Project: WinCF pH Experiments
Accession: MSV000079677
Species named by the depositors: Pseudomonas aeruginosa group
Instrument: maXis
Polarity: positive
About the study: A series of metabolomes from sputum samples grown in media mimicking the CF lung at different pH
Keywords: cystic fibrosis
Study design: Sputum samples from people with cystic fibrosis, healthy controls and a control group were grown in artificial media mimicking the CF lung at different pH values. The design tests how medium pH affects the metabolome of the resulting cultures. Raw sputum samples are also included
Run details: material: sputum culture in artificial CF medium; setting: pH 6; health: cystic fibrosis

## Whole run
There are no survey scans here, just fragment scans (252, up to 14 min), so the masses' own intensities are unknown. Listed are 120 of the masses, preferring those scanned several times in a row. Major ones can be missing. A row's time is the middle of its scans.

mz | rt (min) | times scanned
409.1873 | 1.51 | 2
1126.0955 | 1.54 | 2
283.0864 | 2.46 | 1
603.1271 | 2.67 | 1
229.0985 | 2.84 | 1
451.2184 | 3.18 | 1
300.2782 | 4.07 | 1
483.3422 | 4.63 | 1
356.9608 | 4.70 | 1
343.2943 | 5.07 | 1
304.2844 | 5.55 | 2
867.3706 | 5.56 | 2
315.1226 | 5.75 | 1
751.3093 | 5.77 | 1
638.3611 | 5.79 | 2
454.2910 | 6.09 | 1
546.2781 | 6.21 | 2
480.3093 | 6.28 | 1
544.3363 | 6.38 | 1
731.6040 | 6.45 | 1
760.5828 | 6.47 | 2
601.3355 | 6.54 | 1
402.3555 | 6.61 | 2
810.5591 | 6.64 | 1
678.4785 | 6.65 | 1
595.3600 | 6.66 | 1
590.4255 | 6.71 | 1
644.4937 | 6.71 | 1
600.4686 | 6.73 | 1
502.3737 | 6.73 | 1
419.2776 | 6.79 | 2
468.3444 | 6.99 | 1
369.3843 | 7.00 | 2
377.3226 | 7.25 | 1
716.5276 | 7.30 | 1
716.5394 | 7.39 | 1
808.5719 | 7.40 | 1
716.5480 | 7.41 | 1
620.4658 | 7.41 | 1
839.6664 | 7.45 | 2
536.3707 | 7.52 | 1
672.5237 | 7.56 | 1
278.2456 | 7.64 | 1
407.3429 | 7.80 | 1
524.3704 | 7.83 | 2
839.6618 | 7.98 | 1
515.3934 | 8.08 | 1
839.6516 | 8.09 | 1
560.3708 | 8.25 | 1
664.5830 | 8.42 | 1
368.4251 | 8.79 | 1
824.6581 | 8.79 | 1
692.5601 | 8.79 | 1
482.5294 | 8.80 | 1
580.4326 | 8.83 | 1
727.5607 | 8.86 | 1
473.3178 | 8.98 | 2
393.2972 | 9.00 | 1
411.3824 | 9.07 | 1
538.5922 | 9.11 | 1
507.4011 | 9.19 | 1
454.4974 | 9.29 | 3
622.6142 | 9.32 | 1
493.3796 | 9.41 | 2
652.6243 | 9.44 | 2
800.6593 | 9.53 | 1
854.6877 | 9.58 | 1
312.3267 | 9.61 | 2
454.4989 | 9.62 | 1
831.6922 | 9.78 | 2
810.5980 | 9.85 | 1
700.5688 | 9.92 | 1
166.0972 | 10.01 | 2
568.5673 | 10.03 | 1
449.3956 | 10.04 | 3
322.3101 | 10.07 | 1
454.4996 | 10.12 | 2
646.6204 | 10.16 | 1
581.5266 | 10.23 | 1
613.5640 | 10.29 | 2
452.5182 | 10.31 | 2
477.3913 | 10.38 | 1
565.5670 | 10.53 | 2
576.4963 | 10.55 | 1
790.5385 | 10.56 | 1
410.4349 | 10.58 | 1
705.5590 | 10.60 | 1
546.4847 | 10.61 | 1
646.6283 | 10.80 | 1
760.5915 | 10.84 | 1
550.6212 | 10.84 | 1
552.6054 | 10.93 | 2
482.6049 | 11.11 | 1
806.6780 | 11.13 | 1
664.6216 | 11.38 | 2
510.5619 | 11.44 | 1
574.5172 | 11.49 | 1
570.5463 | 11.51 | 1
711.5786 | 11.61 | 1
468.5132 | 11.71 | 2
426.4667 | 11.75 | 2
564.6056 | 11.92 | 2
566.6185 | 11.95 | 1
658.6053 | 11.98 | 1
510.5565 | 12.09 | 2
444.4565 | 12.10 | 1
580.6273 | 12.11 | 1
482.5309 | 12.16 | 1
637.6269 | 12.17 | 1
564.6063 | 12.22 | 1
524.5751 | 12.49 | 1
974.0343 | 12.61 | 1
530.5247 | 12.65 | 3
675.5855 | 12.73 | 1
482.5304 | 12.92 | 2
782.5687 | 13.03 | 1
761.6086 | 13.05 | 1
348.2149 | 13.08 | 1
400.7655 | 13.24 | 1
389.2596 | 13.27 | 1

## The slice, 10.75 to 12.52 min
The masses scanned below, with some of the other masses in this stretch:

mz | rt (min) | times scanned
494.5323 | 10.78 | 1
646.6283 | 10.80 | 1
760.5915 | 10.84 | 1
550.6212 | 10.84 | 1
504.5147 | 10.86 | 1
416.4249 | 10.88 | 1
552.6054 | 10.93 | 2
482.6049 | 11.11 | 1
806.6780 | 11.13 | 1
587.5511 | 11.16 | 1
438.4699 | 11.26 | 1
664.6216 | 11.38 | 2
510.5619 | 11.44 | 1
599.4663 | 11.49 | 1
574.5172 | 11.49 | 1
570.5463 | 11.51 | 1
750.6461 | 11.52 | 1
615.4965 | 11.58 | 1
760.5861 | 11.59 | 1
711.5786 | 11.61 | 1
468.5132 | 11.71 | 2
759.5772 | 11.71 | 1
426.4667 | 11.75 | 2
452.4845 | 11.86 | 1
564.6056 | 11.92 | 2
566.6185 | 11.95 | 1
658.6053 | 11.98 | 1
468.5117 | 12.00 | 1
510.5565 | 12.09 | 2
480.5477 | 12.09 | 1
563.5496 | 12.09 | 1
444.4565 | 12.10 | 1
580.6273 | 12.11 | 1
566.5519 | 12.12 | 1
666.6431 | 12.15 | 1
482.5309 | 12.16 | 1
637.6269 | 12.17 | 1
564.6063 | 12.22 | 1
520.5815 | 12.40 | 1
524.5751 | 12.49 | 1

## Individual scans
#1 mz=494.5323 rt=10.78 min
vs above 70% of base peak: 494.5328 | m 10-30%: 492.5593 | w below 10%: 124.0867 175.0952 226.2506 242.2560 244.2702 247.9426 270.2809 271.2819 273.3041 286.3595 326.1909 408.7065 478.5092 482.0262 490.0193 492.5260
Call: No confident formula. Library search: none.

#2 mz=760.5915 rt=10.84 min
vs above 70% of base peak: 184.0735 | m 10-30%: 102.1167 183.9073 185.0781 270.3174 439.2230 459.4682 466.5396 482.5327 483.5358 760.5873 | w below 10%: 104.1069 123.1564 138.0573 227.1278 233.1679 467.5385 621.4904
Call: Small ions: 104.1069 C5H14NO+. No confident formula. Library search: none.

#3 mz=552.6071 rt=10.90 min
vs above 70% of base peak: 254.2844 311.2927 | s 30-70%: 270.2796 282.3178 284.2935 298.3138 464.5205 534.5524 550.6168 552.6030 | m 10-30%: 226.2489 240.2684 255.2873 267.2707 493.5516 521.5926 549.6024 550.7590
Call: Ion formula probably C37H78NO+. This scan alone may not settle the call.

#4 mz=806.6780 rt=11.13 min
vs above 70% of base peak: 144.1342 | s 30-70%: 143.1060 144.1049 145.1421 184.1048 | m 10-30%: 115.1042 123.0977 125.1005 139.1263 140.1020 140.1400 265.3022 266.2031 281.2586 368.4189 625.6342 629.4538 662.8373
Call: No confident formula. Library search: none.

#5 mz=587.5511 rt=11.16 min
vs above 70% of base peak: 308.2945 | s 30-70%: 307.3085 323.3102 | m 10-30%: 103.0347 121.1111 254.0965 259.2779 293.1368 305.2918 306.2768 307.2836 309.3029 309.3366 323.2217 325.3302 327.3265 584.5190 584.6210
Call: C38H71N2O2+; most likely C38H70N2O2 as [M+H]+. No structure assigned.

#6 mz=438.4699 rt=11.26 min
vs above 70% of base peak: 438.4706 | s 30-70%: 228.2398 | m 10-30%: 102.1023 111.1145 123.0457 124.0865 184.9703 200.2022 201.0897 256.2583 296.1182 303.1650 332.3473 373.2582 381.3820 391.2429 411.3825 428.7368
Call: Small ions: 124.0865 C6H10N3+, 102.1023 C4H12N3+. No confident formula. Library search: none.

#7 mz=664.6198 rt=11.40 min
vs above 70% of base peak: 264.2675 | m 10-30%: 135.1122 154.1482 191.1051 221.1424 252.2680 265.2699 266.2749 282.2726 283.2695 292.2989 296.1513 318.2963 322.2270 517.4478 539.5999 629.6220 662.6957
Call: Tentatively the lipid Cer 42:2;O3 (C42H81NO4, [M+H]+). Much of the strong signal is not assigned to this ion.

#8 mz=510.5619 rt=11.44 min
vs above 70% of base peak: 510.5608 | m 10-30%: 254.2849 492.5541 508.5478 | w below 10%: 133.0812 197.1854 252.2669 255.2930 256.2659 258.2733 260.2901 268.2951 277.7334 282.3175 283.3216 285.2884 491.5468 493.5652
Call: Ion formula probably C34H72NO+. This scan alone may not settle the call.

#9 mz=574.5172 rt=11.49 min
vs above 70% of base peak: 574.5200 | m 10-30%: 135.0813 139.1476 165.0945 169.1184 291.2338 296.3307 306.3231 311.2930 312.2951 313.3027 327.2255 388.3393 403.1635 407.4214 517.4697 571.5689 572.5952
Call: Ion formula probably C35H69NNaO3+. This ion alone may not settle the call.

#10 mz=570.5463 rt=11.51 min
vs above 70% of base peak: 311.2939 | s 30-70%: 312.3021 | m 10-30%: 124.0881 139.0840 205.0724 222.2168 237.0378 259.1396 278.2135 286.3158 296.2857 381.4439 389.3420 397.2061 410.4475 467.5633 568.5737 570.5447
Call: Ion formula probably C35H72NO4+. This scan alone may not settle the call.

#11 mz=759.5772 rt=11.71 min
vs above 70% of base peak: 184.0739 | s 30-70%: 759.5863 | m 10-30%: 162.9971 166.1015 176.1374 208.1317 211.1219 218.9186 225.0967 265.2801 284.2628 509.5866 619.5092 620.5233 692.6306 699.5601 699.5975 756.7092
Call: Ion formula probably C42H81NO8P+. What was isolated is the M+1 isotope of that ion.

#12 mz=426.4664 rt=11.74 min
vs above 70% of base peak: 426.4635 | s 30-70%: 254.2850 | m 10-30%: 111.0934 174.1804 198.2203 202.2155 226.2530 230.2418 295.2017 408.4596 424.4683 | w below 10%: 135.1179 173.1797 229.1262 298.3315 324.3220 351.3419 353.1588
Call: Ion formula probably C28H60NO+.

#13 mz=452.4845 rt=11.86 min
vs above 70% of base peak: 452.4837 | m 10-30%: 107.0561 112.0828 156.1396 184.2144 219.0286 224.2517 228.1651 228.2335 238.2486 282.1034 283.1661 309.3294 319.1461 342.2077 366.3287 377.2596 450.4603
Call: Ion formula probably C30H62NO+. This scan alone may not settle the call. Much of the strong signal is not assigned to this ion.

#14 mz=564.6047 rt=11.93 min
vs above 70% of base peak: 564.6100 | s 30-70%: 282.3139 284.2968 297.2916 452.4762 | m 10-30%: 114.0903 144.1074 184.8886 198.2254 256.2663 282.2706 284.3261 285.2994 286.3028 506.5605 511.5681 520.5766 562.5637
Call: No confident formula. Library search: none.

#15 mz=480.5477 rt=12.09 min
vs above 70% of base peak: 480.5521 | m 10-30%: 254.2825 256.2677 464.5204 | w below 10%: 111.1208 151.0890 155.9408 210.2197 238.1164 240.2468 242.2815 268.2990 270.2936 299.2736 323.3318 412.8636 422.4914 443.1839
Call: Ion formula probably C33H70N+. This scan alone may not settle the call.

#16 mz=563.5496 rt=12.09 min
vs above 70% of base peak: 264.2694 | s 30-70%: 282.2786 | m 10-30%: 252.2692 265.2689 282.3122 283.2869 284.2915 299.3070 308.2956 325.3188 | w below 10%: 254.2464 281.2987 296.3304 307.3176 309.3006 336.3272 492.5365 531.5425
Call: Ion formula probably C36H71N2O2+. Confidence 0.58.
Peak assignments: 336.3272 C22H42NO+; 325.3188 C20H41N2O+; 308.2956 C20H38NO+; 299.3070 C18H39N2O+; 296.3304 C20H42N+; 282.2786 C18H36NO+; 264.2694 C18H34N+; 254.2464 C16H32NO+; 252.2692 C17H34N+

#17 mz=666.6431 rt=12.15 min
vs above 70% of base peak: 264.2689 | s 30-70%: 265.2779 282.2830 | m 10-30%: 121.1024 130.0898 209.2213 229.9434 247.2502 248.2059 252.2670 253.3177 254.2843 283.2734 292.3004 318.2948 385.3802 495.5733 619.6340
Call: The ion is C42H84NO4+. This scan alone may not settle the call. Much of the strong signal is not assigned to this ion.

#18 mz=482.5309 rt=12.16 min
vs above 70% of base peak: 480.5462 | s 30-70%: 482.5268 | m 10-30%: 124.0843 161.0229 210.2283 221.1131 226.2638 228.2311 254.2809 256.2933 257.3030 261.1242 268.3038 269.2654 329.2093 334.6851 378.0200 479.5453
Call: The ion is C32H68NO+. This scan alone may not settle the call. Much of the strong signal is not assigned to this ion.

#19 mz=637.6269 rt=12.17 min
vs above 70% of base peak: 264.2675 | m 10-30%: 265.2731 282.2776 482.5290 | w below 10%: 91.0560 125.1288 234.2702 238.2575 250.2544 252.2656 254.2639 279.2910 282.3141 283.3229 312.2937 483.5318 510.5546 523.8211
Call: Tentatively the lipid Cer 40:2;O2 (C40H77NO3, [M+NH4]+). Confidence 0.57.
Peak assignments: 482.5290 C32H68NO+; 282.3141 C19H40N+; 282.2776 C18H36NO+; 264.2675 C18H34N+

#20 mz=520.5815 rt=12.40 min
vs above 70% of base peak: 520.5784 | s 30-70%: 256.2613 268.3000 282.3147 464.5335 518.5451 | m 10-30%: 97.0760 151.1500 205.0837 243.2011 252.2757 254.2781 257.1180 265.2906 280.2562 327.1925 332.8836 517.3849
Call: Ion formula probably C36H74N+. Much of the strong signal is not assigned to this ion.

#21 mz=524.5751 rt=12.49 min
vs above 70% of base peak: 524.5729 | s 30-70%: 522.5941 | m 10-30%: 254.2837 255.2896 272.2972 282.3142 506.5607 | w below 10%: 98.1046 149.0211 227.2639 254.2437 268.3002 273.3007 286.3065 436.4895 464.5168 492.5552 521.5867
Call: Ion formula probably C35H74NO+.

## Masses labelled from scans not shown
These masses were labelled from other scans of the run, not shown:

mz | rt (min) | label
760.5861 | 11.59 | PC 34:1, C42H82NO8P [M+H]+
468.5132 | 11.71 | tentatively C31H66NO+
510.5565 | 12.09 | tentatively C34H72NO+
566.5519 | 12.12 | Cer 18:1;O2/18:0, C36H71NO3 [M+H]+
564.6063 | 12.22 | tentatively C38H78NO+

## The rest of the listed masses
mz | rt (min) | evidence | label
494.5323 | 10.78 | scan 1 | not assigned
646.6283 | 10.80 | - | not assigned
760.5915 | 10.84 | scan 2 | not assigned
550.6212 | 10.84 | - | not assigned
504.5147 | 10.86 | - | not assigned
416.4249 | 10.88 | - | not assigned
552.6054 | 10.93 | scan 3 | tentatively C37H78NO+
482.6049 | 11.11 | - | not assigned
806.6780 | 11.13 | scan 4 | not assigned
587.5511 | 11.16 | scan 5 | probably C38H70N2O2 [M+H]+
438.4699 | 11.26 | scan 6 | not assigned
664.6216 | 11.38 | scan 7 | tentatively Cer 42:2;O3, C42H81NO4 [M+H]+ (the spectrum may be mixed)
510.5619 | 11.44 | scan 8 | tentatively C34H72NO+
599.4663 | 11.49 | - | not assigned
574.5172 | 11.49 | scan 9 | tentatively C35H69NNaO3+
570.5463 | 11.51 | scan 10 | tentatively C35H72NO4+
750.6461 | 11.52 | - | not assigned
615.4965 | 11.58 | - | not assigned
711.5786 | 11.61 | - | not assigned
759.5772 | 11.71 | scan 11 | perhaps an isotope peak of C42H81NO8P+
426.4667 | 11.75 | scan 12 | tentatively C28H60NO+
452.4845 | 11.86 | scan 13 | tentatively C30H62NO+ (the spectrum may be mixed)
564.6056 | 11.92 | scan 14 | not assigned
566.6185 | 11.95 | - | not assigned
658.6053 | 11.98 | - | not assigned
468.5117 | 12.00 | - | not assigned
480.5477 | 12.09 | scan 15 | tentatively C33H70N+
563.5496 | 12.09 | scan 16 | tentatively C36H71N2O2+
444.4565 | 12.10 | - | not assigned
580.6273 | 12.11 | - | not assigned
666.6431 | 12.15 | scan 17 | probably C42H84NO4+ (the spectrum may be mixed)
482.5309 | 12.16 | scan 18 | probably C32H68NO+ (the spectrum may be mixed)
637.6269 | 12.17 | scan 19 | tentatively Cer 40:2;O2, C40H77NO3 [M+NH4]+
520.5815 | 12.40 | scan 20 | tentatively C36H74N+ (the spectrum may be mixed)
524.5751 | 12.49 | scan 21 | tentatively C35H74NO+